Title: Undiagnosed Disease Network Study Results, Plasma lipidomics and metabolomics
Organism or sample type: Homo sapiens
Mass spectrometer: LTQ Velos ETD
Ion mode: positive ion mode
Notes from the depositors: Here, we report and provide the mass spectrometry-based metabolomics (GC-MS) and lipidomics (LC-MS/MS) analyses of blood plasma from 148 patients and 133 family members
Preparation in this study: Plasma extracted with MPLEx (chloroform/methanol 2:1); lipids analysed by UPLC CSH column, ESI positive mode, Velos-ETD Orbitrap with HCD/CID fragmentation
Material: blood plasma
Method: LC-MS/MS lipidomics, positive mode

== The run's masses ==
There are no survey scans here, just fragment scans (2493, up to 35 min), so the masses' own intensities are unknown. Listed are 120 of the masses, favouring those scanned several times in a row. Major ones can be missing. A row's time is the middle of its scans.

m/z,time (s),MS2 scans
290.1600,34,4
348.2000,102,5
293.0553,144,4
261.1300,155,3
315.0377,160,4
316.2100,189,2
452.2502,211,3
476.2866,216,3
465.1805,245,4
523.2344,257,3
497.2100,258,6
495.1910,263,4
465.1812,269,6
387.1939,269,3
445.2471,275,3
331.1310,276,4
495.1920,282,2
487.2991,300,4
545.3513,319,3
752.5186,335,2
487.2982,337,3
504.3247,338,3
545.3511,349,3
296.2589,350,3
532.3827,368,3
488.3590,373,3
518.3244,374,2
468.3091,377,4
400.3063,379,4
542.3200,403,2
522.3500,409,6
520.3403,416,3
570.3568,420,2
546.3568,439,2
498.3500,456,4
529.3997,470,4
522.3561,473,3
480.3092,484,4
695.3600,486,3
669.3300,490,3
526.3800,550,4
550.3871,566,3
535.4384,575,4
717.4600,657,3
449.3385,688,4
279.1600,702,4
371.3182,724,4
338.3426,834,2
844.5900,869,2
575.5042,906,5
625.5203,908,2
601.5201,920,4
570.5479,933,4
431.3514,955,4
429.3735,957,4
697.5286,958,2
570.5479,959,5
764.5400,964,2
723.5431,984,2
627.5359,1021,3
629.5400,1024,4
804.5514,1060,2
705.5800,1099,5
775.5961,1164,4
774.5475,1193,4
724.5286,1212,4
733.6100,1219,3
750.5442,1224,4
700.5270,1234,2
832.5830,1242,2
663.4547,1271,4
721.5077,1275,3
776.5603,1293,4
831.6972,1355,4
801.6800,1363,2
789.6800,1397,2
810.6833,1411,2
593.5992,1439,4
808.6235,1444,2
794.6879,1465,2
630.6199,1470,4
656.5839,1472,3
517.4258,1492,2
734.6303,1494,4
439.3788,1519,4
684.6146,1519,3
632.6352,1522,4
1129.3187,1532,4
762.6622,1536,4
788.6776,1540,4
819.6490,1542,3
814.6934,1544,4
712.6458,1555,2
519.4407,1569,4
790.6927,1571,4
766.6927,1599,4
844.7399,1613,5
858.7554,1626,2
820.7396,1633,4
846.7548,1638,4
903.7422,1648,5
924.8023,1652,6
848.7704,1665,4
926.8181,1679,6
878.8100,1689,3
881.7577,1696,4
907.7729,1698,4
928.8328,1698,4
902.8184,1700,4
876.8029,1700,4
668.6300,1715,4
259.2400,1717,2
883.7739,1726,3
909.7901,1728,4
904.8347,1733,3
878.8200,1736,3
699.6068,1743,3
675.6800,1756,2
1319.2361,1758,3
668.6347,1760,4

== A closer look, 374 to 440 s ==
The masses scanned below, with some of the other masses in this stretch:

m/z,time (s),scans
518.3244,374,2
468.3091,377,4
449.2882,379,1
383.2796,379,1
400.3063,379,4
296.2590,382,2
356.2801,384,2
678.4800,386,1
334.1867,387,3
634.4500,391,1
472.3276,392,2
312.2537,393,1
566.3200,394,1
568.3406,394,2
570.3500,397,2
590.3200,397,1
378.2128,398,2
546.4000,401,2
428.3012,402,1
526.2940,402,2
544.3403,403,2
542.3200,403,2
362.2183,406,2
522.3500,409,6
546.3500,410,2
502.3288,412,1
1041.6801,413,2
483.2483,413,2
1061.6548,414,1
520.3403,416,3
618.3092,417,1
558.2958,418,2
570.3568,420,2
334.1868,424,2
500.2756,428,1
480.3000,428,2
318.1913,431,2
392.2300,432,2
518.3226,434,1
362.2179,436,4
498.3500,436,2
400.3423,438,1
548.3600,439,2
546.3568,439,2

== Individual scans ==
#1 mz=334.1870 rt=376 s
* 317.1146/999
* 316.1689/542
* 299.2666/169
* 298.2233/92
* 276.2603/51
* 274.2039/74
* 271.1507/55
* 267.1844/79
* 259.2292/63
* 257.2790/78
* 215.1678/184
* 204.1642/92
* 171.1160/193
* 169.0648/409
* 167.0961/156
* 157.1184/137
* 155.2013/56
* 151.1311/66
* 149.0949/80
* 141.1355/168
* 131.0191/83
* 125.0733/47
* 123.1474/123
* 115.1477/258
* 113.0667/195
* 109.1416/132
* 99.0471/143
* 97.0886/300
The ion is C15H28NO7+. A better scan would help confirm this.

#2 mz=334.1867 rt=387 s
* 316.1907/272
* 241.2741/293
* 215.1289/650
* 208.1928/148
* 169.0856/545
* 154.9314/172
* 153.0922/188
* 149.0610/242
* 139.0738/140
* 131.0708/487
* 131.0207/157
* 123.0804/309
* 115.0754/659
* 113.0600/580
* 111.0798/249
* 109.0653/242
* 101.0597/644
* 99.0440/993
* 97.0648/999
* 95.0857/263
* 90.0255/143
C15H28NO7+; most likely C15H24O7 as [M+NH4]+. No structure assigned. A better scan would help confirm this. (p = 0.75).
Peaks: 215.1289: C11H19O4+; 169.0856: C9H13O3+; 153.0922: C9H13O2+; 149.0610: C9H9O2+; 131.0708: C6H11O3+; 123.0804: C8H11O+; 115.0754: C6H11O2+; 113.0600: C6H9O2+; 111.0798: C7H11O+; 109.0653: C7H9O+; 101.0597: C5H9O2+; 99.0440: C5H7O2+; 97.0648: C6H9O+; 95.0857: C7H11+

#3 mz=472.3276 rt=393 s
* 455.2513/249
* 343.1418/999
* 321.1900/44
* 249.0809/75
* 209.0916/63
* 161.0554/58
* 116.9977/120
The ion is C25H46NO7+. A better scan would help confirm this. Some main peaks are unassigned, so the spectrum may be mixed.

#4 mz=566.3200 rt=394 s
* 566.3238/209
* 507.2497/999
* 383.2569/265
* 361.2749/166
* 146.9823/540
Probably LPC 20:4, C28H50NO7P, as [M+Na]+. (p = 0.89).
Peaks: 566.3238: precursor; 507.2497: C25H41NaO7P+ loss of C3H9N; 361.2749: C23H37O3+; 146.9823: C2H5NaO4P+

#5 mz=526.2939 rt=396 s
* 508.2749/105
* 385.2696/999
Tentative composition C27H45NO7P+. A better scan would help confirm this.

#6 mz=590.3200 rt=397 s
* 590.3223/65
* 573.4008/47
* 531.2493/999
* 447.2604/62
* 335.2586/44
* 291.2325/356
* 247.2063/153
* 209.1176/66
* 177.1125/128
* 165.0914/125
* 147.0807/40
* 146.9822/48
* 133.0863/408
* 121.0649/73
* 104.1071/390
Tentatively the lipid LPC 22:6 (C30H50NO7P, [M+Na]+). (p = 0.63).
Peaks: 590.3223: precursor; 531.2493: C27H41NaO7P+ loss of C3H9N; 335.2586: C21H35O3+; 291.2325: C19H31O2+; 247.2063: C17H27O+; 209.1176: C12H17O3+; 165.0914: C10H13O2+; 147.0807: C10H11O+; 146.9822: C2H5NaO4P+; 121.0649: C8H9O+; 104.1071: C5H14NO+

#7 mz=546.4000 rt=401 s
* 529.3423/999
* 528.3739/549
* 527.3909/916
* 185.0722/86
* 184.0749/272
The ion is C29H56NO8+. A better scan would help confirm this. Some main peaks are unassigned, so the spectrum may be mixed.

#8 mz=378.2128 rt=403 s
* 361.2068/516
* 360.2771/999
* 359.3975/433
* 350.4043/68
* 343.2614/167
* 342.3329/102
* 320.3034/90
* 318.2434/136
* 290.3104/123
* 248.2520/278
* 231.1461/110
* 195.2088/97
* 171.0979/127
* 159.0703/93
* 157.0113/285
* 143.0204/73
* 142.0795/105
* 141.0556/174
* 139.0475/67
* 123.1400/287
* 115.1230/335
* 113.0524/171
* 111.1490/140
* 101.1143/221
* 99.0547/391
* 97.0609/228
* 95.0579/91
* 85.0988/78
Low-mass fragments fit 141.0556 C7H9O3+, 115.1230 C6H15N2+.

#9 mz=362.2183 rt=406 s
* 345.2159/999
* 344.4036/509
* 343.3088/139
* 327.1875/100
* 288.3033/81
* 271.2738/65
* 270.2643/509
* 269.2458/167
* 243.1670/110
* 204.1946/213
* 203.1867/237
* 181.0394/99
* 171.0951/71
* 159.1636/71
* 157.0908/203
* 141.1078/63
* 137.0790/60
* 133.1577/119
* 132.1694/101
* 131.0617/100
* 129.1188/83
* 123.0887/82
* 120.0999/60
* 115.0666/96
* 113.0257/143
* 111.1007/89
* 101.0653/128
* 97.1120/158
The ion is C17H32NO7+. A better scan would help confirm this.

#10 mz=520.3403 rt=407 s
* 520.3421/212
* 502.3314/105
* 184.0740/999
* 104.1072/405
Lipid: LPC 18:2 (C26H50NO7P, [M+H]+).
Peaks: 520.3421: precursor; 502.3314: C26H49NO6P+ loss of H2O; 184.0740: C5H15NO4P+; 104.1072: C5H14NO+

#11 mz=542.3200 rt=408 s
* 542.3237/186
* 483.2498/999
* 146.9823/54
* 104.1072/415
C26H50NNaO7P+; most likely C26H50NO7P as [M+Na]+. No structure assigned. (p = 0.96). Likely class: Glycerophospholipids.
Peaks: 542.3237: precursor; 483.2498: C23H41NaO7P+ loss of C3H9N; 146.9823: C2H5NaO4P+; 104.1072: C5H14NO+

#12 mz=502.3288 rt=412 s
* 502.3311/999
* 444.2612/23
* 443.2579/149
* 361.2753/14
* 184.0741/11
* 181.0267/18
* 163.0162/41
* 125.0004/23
Tentative composition C26H49NO6P+. (p = 0.88).
Peaks: 502.3311: precursor; 443.2579: C23H40O6P+ loss of C3H9N; 361.2753: C23H37O3+; 184.0741: C5H15NO4P+; 181.0267: C5H10O5P+; 163.0162: C5H8O4P+; 125.0004: C2H6O4P+

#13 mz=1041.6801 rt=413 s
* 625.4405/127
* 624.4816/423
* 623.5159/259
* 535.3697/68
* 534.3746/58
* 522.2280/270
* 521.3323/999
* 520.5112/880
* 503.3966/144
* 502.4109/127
Tentative composition C52H101N2O14P2+. The selected precursor is its M+2 isotope peak.

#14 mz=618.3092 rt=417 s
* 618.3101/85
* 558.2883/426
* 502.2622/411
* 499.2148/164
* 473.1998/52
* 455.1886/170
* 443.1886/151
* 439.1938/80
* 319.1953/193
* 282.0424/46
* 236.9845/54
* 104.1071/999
Precursor loses C2H4O2 to 558.2883. Low-mass fragments fit 104.1071 C5H14NO+. Commonly read as 104.1071 (choline), though other structures fit.

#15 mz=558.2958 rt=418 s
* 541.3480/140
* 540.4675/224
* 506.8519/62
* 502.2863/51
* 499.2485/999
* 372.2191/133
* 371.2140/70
Appears at about the same time as scan 10, and together they fit one molecule, C26H50NO7P, as [M+H]+ there and [M+K]+ here. Probably LPC 18:2, C26H50NO7P, as [M+K]+. Another ion of the same compound would help confirm this. (p = 0.79)

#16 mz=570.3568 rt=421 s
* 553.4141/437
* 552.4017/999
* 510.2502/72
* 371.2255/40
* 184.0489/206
The ion is C30H53NO7P+. A better scan would help confirm this. Some main peaks are unassigned, so the spectrum may be mixed.

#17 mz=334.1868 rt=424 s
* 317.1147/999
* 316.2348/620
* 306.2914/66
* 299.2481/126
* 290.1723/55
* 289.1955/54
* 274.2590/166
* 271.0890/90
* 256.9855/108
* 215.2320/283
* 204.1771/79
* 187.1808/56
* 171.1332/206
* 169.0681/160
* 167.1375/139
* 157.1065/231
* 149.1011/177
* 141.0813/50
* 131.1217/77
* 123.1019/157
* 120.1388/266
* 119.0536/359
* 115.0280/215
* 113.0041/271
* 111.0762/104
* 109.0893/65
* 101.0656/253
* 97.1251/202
The ion is C15H28NO7+. A better scan would help confirm this.

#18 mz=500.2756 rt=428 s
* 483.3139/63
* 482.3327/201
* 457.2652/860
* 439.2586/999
The ion is C23H44NNaO7P+. Another ion of the same compound would help confirm this.

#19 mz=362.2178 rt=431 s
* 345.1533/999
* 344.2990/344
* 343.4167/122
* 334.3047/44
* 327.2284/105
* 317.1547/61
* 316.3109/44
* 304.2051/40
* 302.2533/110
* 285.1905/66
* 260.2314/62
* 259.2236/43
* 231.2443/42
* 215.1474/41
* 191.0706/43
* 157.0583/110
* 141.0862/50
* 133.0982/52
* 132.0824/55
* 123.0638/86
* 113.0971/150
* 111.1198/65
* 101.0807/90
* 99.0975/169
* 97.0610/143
The ion is C17H32NO7+. A better scan would help confirm this. Some main peaks are unassigned, so the spectrum may be mixed.

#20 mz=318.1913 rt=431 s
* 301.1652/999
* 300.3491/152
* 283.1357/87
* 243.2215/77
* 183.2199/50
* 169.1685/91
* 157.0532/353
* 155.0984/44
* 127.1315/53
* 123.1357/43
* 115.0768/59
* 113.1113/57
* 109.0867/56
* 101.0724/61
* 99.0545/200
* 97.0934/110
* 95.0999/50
Tentative composition C15H28NO6+. (p = 0.54).
Peaks: 301.1652: C15H25O6+ loss of NH3; 157.0532: C10H7NO+•

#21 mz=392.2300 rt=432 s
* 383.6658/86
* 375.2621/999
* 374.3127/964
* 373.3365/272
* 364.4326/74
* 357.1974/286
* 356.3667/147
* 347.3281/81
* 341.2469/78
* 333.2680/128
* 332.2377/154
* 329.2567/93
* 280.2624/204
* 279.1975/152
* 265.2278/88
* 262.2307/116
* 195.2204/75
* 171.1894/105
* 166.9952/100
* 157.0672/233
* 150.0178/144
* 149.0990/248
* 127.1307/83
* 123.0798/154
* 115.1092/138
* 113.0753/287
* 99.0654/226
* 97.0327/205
Tentative composition C18H34NO8+. A better scan would help confirm this.

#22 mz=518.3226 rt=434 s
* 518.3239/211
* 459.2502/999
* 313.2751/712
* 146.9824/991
Tentatively the lipid LPC 16:0 (C24H50NO7P, [M+Na]+). (p = 0.64).
Peaks: 518.3239: precursor; 459.2502: C21H41NaO7P+ loss of C3H9N; 313.2751: C19H37O3+; 146.9824: C2H5NaO4P+

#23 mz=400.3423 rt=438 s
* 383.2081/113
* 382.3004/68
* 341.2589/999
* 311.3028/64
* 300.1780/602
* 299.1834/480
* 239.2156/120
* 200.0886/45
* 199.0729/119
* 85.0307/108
The ion is C23H46NO4+. A better scan would help confirm this.

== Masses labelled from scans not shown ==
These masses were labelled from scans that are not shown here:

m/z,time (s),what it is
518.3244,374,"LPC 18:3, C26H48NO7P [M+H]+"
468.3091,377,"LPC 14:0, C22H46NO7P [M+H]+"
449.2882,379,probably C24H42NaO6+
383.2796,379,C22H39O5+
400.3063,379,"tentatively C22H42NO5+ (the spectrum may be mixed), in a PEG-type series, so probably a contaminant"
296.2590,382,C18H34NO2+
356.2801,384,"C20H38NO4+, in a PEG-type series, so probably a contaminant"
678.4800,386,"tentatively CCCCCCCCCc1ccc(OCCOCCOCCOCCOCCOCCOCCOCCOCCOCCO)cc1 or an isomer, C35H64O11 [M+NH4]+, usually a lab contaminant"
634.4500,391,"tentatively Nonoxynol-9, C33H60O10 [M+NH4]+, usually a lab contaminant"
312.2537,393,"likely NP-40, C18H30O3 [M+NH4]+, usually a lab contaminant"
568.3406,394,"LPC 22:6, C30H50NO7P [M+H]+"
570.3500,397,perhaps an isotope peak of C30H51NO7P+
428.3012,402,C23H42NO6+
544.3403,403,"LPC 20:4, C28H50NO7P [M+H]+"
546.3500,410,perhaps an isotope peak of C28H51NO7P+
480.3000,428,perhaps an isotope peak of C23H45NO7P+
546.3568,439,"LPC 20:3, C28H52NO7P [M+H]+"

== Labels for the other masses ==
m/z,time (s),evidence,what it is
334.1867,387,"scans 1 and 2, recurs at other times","probably C15H24O7 [M+NH4]+ (perhaps background, or a peak's tail)"
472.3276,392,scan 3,probably C25H46NO7+ (the spectrum may be mixed)
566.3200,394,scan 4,"likely LPC 20:4, C28H50NO7P [M+Na]+"
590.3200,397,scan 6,"tentatively LPC 22:6, C30H50NO7P [M+Na]+"
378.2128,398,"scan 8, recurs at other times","no label (perhaps background, or a peak's tail)"
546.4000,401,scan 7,probably C29H56NO8+ (the spectrum may be mixed)
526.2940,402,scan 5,tentatively C27H45NO7P+
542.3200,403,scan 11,probably C26H50NO7P [M+Na]+
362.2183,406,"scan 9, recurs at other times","probably C17H32NO7+ (perhaps background, or a peak's tail)"
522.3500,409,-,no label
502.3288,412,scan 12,tentatively C26H49NO6P+
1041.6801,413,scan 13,perhaps an isotope peak of C52H101N2O14P2+
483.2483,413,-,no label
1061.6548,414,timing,probably [2M+Na]+ of the molecule that gives 520.3403 (LPC 18:2)
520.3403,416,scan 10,"LPC 18:2, C26H50NO7P [M+H]+"
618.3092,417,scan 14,no label
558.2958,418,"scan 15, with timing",probably [M+K]+ of the molecule that gives 520.3403 (LPC 18:2)
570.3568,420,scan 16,probably C30H53NO7P+ (the spectrum may be mixed)
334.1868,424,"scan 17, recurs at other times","probably C15H28NO7+ (perhaps background, or a peak's tail)"
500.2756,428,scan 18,probably C23H44NNaO7P+
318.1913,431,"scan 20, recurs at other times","tentatively C15H28NO6+ (perhaps background, or a peak's tail)"
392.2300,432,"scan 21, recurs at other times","tentatively C18H34NO8+ (perhaps background, or a peak's tail)"
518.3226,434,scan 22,"tentatively LPC 16:0, C24H50NO7P [M+Na]+"
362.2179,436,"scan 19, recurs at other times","probably C17H32NO7+ (the spectrum may be mixed) (perhaps background, or a peak's tail)"
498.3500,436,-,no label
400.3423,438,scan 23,probably C23H46NO4+
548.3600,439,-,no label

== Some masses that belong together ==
- At 416 s, 3 masses probably come from one molecule, LPC 18:2 (C26H50NO7P): 520.3403 [M+H]+, 558.2958 [M+K]+ and 1061.6548 [2M+Na]+.